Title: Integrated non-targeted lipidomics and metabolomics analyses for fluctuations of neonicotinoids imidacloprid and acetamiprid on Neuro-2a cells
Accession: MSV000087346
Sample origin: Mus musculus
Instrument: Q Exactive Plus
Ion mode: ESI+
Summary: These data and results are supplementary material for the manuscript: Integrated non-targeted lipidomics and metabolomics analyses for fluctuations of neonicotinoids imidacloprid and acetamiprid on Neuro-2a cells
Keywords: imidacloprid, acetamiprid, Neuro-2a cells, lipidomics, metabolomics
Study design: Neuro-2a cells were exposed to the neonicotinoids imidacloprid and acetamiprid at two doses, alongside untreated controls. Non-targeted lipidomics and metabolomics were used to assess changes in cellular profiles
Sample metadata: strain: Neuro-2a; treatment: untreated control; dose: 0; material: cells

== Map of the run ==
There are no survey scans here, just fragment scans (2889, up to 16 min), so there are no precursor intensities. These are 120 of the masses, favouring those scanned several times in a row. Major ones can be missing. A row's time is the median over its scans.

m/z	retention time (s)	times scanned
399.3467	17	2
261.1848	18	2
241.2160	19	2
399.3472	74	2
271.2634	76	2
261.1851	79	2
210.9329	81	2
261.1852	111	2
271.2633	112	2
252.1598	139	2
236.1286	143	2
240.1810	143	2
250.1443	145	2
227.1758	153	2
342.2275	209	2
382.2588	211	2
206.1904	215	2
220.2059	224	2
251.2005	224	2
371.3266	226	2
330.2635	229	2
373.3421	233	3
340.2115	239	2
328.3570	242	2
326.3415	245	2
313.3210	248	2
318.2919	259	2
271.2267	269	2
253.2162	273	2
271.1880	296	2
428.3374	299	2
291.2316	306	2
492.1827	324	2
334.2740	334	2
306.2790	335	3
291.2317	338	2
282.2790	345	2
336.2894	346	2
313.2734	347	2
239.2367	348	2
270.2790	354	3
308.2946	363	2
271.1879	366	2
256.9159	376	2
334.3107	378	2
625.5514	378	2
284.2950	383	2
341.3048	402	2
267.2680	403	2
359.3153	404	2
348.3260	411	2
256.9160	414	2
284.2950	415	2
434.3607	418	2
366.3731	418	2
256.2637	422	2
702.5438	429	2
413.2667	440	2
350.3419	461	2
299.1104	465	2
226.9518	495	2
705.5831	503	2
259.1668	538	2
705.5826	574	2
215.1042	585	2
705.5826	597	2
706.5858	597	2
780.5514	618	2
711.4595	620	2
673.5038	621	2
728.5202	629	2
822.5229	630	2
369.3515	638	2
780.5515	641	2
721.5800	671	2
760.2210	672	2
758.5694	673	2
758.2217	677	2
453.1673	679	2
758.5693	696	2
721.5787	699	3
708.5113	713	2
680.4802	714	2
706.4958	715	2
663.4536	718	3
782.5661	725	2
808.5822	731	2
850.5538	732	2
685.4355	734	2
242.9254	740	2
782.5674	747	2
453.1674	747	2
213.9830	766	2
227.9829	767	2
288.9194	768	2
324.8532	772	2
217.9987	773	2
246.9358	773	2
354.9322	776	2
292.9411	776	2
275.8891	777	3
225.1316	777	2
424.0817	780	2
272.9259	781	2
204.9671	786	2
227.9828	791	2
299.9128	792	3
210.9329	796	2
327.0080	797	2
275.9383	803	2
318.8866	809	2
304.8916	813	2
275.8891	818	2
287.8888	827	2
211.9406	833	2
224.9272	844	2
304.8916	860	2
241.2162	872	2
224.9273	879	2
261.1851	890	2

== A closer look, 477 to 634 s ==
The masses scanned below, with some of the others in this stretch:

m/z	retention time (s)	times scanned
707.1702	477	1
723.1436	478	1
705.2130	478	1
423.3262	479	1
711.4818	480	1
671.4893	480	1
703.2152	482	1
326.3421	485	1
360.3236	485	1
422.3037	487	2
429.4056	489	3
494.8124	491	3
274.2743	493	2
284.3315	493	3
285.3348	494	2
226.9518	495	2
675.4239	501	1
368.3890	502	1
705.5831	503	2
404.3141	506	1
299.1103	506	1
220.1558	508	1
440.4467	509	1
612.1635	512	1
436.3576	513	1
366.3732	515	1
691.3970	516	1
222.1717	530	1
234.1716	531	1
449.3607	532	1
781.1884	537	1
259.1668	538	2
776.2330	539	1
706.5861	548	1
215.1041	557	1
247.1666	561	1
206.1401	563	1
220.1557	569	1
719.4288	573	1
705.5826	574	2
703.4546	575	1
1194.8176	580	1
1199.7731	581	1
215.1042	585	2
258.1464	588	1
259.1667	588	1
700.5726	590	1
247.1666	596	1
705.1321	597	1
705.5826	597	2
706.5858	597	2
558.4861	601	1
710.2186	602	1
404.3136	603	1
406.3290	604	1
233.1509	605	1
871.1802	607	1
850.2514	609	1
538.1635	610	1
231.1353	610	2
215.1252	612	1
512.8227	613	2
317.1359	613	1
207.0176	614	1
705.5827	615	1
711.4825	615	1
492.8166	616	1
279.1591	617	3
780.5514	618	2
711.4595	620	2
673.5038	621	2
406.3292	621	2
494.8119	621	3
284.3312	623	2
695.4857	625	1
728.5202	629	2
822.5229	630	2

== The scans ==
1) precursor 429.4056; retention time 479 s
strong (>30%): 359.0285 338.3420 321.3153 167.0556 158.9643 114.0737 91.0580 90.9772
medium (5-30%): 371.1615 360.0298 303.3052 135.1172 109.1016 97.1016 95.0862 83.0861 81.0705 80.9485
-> Best ion formula, uncertain: C25H53N2O3+. This scan alone may not settle the call. Much of the strong signal is not assigned to this ion.

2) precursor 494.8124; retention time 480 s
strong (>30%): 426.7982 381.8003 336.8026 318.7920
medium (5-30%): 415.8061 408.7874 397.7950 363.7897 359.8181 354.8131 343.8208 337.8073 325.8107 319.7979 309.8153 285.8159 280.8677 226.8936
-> Likely inorganic or metal-containing ion.

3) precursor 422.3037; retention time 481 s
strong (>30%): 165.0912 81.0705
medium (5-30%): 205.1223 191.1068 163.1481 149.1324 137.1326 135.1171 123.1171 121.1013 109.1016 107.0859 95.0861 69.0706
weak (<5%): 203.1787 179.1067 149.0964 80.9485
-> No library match. Candidate ion formulas, none certain: C28H40NO2+, score 0.30. By mass alone: 163.1481 C12H19+, 149.1324 C11H17+, 137.1326 C10H17+, 135.1171 C10H15+, 123.1171 C9H15+, 121.1013 C9H13+, 109.1016 C8H13+, 107.0859 C8H11+, 95.0861 C7H11+, 81.0705 C6H9+, 69.0706 C5H9+.

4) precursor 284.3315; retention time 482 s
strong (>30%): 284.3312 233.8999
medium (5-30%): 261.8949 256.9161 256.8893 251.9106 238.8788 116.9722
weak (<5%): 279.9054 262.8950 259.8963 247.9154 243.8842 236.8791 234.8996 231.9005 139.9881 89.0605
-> Likely inorganic or metal-containing ion.

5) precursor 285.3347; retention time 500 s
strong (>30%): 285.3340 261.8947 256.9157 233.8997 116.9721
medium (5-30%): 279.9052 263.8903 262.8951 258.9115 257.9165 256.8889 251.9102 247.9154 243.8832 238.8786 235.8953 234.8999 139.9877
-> Likely inorganic or metal-containing ion.

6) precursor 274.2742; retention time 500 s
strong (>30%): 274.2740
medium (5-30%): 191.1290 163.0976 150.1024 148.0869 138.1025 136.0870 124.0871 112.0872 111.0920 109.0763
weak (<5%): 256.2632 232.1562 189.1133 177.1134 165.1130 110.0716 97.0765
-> Best ion formula, uncertain: C16H36NO2+.

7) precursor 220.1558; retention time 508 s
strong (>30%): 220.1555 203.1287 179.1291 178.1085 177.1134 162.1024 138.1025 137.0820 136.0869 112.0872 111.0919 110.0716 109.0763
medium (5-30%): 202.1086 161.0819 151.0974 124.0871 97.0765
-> Best ion formula, uncertain: C11H18N5+.
Fragment ions: 97.0765 C5H9N2+; 109.0763 C6H9N2+; 110.0716 C5H8N3+; 111.0919 C6H11N2+; 112.0872 C5H10N3+; 124.0871 C6H10N3+ (loss of C5H8N2); 136.0869 C7H10N3+ (loss of C4H8N2); 137.0820 C6H9N4+ (loss of C5H9N); 138.1025 C7H12N3+ (loss of C4H6N2); 151.0974 C7H11N4+ (loss of C4H7N); 161.0819 C8H9N4+ (loss of C3H9N); 162.1024 C9H12N3+ (loss of C2H6N2); 178.1085 C8H12N5+ (loss of C3H6); 179.1291 C9H15N4+ (loss of C2H3N); 203.1287 C11H15N4+ (loss of NH3); 220.1555 C11H18N5+ precursor

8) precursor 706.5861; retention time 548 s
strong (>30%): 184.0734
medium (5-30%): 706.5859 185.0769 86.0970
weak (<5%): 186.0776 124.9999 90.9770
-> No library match. Candidate ion formulas, none certain: C38H81N3O6P+, score 0.55. Top candidate: [M+H]+ of C38H80N3O6P. Assuming C38H81N3O6P+: peaks explained: 184.0734 C5H15NO4P+, 86.0970 C5H12N+.

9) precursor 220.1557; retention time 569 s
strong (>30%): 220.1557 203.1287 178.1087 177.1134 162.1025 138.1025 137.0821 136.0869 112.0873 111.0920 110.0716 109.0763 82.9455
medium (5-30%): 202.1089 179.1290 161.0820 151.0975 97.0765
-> Best ion formula, uncertain: C11H18N5+.
Fragment ions: 97.0765 C5H9N2+; 109.0763 C6H9N2+; 110.0716 C5H8N3+; 111.0920 C6H11N2+; 112.0873 C5H10N3+; 136.0869 C7H10N3+ (loss of C4H8N2); 137.0821 C6H9N4+ (loss of C5H9N); 138.1025 C7H12N3+ (loss of C4H6N2); 151.0975 C7H11N4+ (loss of C4H7N); 161.0820 C8H9N4+ (loss of C3H9N); 162.1025 C9H12N3+ (loss of C2H6N2); 178.1087 C8H12N5+ (loss of C3H6); 179.1290 C9H15N4+ (loss of C2H3N); 203.1287 C11H15N4+ (loss of NH3); 220.1557 C11H18N5+ precursor

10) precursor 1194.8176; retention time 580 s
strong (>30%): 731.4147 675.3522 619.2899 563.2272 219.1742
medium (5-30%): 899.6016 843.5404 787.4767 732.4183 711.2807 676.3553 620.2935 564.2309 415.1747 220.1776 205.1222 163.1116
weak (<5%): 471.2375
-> Best ion formula, uncertain: C73H112NO12+.

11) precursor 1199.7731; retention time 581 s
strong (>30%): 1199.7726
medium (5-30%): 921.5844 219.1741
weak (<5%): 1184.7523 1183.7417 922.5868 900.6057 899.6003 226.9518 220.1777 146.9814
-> [M+Na]+ of C73H108O12, probably Antioxidant 1010, CC(C)(C)c1cc(CCC(=O)OCC(COC(=O)CCc2cc(C(C)(C)C)c(O)c(C(C)(C)C)c2)(COC(=O)CCc2cc(C(C)(C)C)c(O)c(C(C)(C)C)c2)COC(=O)CCc2cc(C(C)(C)C)c(O)c(C(C)(C)C)c2)cc(C(C)(C)C)c1O.
Fragment ions: 219.1741 C15H23O+ (*Cc1cc(C(C)(C)C)c(O)c(C(C)(C)C)c1); 899.6003 C54H84NaO9+; 921.5844 C56H82NaO9+; 1183.7417 C72H104NaO12+ (loss of CH4); 1199.7726 C73H108NaO12+ precursor
Structure candidates for C73H108O12 [M+Na]+, most likely first: Antioxidant 1010, CC(C)(C)c1cc(CCC(=O)OCC(COC(=O)CCc2cc(C(C)(C)C)c(O)c(C(C)(C)C)c2)(COC(=O)CCc2cc(C(C)(C)C)c(O)c(C(C)(C)C)c2)COC(=O)CCc2cc(C(C)(C)C)c(O)c(C(C)(C)C)c2)cc(C(C)(C)C)c1O 0.72; something else 0.28

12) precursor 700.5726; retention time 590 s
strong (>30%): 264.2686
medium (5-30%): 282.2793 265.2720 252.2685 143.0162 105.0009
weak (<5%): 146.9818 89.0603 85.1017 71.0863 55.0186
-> Fragments are those of a hexosylceramide. Mass fits HexCer 18:1;O2/16:0, C40H77NO8, as [M+H]+.
Fragment ions: 252.2685 C17H34N+; 264.2686 C18H34N+; 282.2793 C18H36NO+

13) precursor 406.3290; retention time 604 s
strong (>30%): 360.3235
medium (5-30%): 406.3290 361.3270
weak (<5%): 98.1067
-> The ion is C23H45NNaO3+.
Fragment ions: 360.3235 C22H43NNaO+ (loss of CH2O2); 406.3290 C23H45NNaO3+ precursor
Structure candidates for C23H45NO3 [M+Na]+, most likely first: Serinolamide A, CCCCCCCCCCCCCC=CCCC(=O)N(C)C(CO)COC 0.26; 11-(dodecanoylamino)undecanoic acid, CCCCCCCCCCCC(=O)NCCCCCCCCCCC(=O)O 0.04; something else 0.70

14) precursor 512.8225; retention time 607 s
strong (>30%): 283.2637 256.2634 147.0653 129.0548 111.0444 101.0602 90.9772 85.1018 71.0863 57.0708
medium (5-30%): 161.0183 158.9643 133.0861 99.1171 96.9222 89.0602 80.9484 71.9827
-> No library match. No confident formula. By mass alone: 133.0861 C6H13O3+, 129.0548 C6H9O3+, 111.0444 C6H7O2+, 101.0602 C5H9O2+, 99.1171 C7H15+, 89.0602 C4H9O2+, 85.1018 C6H13+, 71.0863 C5H11+.

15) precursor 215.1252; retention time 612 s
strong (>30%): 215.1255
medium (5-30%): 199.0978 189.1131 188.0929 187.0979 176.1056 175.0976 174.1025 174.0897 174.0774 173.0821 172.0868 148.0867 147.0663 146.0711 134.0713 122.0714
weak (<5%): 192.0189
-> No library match. No confident formula. By mass alone: 148.0867 C8H10N3+, 134.0713 C7H8N3+, 122.0714 C6H8N3+.

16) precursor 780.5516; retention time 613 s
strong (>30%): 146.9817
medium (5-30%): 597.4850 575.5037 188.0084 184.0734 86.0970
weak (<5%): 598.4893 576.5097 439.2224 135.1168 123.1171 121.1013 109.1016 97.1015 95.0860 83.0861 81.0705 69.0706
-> C42H80NNaO8P+; most likely C42H80NO8P as [M+Na]+. No structure assigned. Likely class: Glycerophospholipids.
Fragment ions: 86.0970 C5H12N+; 95.0860 C7H11+; 121.1013 C9H13+; 146.9817 C2H5NaO4P+; 188.0084 C4H8NNaO4P+

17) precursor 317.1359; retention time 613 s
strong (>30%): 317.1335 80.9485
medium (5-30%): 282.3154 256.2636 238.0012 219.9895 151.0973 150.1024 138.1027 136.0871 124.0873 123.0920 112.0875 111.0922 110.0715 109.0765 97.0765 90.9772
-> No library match. No confident formula. By mass alone: 150.1024 C8H12N3+, 138.1027 C7H12N3+, 136.0871 C7H10N3+, 124.0873 C6H10N3+, 123.0920 C7H11N2+, 112.0875 C5H10N3+, 111.0922 C6H11N2+, 110.0715 C5H8N3+, 109.0765 C6H9N2+, 97.0765 C5H9N2+. Commonly read as 110.0715 (histidine immonium), though other structures fit.

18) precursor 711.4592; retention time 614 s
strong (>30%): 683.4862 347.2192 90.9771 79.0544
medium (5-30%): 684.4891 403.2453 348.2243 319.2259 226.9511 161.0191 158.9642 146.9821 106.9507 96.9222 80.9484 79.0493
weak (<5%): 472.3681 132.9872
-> Best ion formula, uncertain: C41H68KO7+. This ion alone may not settle the call.

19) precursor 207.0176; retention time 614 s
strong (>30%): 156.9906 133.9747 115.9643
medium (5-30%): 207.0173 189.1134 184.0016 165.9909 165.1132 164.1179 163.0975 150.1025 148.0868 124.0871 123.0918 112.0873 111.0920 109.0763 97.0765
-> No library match. No confident formula.

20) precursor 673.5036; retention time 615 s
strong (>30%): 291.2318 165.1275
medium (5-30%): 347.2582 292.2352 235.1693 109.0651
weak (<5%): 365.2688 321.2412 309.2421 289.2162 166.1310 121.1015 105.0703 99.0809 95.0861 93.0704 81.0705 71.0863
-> Tentatively CCCCCc1cc(C)c(CCCCCCCCC(=O)OCC(CO)OC(=O)CCCCCCCCc2oc(CCCCC)cc2C)o1 or a related isomer (C41H68O7, [M+H]+). Likely class: Fatty Acyls.
Fragment ions: 99.0809 C6H11O+; 109.0651 C7H9O+; 165.1275 C11H17O+; 235.1693 C15H23O2+; 291.2318 C19H31O2+; 347.2582 C22H35O3+; 365.2688 C22H37O4+
Structure candidates for C41H68O7 [M+H]+, most likely first: CCCCCc1cc(C)c(CCCCCCCCC(=O)OCC(CO)OC(=O)CCCCCCCCc2oc(CCCCC)cc2C)o1 0.41; CCCCCc1cc(C)c(CCCCCCCCC(=O)OCC(CO)OC(=O)CCCCCCCCCCc2oc(CCC)cc2C)o1 0.04; something else 0.55

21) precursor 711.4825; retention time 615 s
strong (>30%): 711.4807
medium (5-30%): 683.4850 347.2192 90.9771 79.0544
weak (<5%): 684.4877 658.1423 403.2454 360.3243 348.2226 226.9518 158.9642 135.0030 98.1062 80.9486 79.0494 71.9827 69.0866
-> Best ion formula, uncertain: C41H68NaO8+.
Fragment ions: 79.0544 C6H7+; 347.2192 C19H32NaO4+; 403.2454 C22H36NaO5+; 683.4850 C40H68NaO7+ (loss of CO); 711.4807 C41H68NaO8+ precursor

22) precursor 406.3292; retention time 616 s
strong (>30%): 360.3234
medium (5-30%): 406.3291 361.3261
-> Best ion formula, uncertain: C23H45NNaO3+.
Fragment ions: 360.3234 C22H43NNaO+ (loss of CH2O2); 406.3291 C23H45NNaO3+ precursor
Structure candidates for C23H45NO3 [M+Na]+, most likely first: Serinolamide A, CCCCCCCCCCCCCC=CCCC(=O)N(C)C(CO)COC 0.26; something else 0.74

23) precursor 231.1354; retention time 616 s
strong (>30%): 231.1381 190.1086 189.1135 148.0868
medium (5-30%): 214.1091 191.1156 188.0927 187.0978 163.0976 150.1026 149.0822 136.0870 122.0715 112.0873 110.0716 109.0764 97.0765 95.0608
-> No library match. Candidate ion formulas, none certain: C11H15N6+, score 0.70. Assuming C11H15N6+: assigned ions: 214.1091 C11H12N5+, 190.1086 C9H12N5+, 189.1135 C10H13N4+, 188.0927 C9H10N5+, 187.0978 C10H11N4+, 163.0976 C8H11N4+, 150.1026 C8H12N3+, 149.0822 C7H9N4+, 148.0868 C8H10N3+, 136.0870 C7H10N3+, 122.0715 C6H8N3+, 112.0873 C5H10N3+, 110.0716 C5H8N3+, 109.0764 C6H9N2+, 97.0765 C5H9N2+, 95.0608 C5H7N2+. Mass differences fit NH3 to 214.1091.

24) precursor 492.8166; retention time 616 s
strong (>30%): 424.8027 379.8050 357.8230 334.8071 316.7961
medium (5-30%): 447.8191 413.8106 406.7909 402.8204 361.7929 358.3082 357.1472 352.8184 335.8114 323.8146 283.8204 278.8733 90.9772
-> Likely inorganic or metal-containing ion.

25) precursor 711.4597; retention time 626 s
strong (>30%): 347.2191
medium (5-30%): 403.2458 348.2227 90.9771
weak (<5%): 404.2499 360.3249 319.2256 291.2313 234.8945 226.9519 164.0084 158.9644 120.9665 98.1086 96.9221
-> Appears at about the same time as scan 20, and the two masses fit one molecule, C41H68O7, as [M+H]+ there and [M+K]+ here. The ion is then C41H68KO7+.

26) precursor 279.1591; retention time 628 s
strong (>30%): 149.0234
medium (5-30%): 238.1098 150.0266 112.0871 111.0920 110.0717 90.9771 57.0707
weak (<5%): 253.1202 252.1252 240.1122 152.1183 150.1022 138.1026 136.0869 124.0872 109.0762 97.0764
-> C16H23O4+; most likely C16H22O4 as [M+H]+. No structure assigned. Likely class: Benzene and substituted derivatives.
Fragment ions: 57.0707 C4H9+; 149.0234 C8H5O3+
Structure candidates for C16H22O4 [M+H]+, most likely first: Diisobutyl phthalate, CC(C)COC(=O)c1ccccc1C(=O)OCC(C)C 0.08; Octyl hydrogen phthalate, CCCCCCCCOC(=O)c1ccccc1C(=O)O 0.06; Dibutyl phthalate, CCCCOC(=O)c1ccccc1C(=O)OCCCC 0.03; something else 0.83

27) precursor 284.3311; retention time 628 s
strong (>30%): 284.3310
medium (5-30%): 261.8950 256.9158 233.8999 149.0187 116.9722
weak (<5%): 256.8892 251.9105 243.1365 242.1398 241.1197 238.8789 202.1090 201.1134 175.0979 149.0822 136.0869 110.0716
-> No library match. No confident formula.

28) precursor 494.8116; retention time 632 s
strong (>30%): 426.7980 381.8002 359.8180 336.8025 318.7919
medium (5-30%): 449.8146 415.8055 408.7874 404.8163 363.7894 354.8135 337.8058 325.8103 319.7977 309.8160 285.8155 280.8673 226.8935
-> Likely inorganic or metal-containing ion.

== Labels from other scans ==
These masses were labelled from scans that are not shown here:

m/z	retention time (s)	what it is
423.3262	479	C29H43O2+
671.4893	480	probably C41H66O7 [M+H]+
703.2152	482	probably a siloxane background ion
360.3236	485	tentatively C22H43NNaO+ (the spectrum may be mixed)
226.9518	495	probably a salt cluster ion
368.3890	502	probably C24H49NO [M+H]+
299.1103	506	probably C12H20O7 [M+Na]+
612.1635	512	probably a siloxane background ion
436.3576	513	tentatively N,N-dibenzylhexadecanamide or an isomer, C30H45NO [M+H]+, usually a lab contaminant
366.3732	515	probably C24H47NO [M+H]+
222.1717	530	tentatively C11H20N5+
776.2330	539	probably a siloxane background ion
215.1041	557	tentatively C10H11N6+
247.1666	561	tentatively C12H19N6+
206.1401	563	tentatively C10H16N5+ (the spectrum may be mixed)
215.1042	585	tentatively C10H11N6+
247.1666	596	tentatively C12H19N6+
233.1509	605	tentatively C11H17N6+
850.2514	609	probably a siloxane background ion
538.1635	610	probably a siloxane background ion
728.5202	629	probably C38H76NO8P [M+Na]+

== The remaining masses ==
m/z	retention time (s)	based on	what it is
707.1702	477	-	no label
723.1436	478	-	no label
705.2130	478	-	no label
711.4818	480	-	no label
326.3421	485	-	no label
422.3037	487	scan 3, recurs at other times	no label (perhaps background, or a peak's tail)
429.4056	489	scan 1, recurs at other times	tentatively C25H53N2O3+ (the spectrum may be mixed) (perhaps background, or a peak's tail)
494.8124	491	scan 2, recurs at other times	probably an inorganic or metal-containing ion (perhaps background, or a peak's tail)
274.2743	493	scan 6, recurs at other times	tentatively C16H36NO2+ (perhaps background, or a peak's tail)
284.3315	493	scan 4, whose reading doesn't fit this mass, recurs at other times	no label (perhaps background, or a peak's tail)
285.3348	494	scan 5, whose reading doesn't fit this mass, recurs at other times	no label (perhaps background, or a peak's tail)
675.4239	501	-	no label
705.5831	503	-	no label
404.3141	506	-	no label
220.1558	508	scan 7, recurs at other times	tentatively C11H18N5+ (perhaps background, or a peak's tail)
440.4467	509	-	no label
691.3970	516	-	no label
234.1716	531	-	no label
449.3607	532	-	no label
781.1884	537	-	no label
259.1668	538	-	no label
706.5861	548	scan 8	no label
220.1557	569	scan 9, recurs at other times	tentatively C11H18N5+ (perhaps background, or a peak's tail)
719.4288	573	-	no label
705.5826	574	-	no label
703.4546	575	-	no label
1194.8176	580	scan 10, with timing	probably [M+NH4]+ of the molecule that gives 1199.7731 (likely Antioxidant 1010), usually a lab contaminant
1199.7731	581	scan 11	likely Antioxidant 1010, C73H108O12 [M+Na]+, usually a lab contaminant
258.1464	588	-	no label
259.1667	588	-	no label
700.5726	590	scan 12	HexCer 18:1;O2/16:0, C40H77NO8 [M+H]+
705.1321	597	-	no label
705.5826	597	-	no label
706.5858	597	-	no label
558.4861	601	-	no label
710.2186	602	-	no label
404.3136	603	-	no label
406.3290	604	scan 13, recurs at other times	C23H45NNaO3+ (perhaps background, or a peak's tail)
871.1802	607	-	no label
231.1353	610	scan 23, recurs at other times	no label (perhaps background, or a peak's tail)
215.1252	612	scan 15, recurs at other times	no label (perhaps background, or a peak's tail)
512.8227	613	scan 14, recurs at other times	no label (perhaps background, or a peak's tail)
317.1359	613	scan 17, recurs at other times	no label (perhaps background, or a peak's tail)
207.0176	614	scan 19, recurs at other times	no label (perhaps background, or a peak's tail)
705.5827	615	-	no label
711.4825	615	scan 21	tentatively C41H68NaO8+
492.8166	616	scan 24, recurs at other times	probably an inorganic or metal-containing ion (perhaps background, or a peak's tail)
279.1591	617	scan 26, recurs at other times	probably C16H22O4 [M+H]+ (perhaps background, or a peak's tail)
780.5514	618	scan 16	probably C42H80NO8P [M+Na]+
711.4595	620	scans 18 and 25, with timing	probably [M+K]+ of the molecule that gives 673.5038 (C41H68O7)
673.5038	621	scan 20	tentatively CCCCCc1cc(C)c(CCCCCCCCC(=O)OCC(CO)OC(=O)CCCCCCCCc2oc(CCCCC)cc2C)o1 or an isomer, C41H68O7 [M+H]+
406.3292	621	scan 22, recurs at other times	tentatively C23H45NNaO3+ (perhaps background, or a peak's tail)
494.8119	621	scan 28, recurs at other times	probably an inorganic or metal-containing ion (perhaps background, or a peak's tail)
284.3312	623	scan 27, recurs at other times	no label (perhaps background, or a peak's tail)
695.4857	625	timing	probably [M+Na]+ of the molecule that gives 673.5038 (C41H68O7)
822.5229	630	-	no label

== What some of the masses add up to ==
- At 581 s, 2 masses probably come from one molecule, likely Antioxidant 1010 (C73H108O12), usually a lab contaminant: 1199.7731 [M+Na]+ and 1194.8176 [M+NH4]+.
- At 621 s, 3 masses probably come from one molecule, tentatively CCCCCc1cc(C)c(CCCCCCCCC(=O)OCC(CO)OC(=O)CCCCCCCCc2oc(CCCCC)cc2C)o1 or an isomer (C41H68O7): 673.5038 [M+H]+, 695.4857 [M+Na]+ and 711.4595 [M+K]+.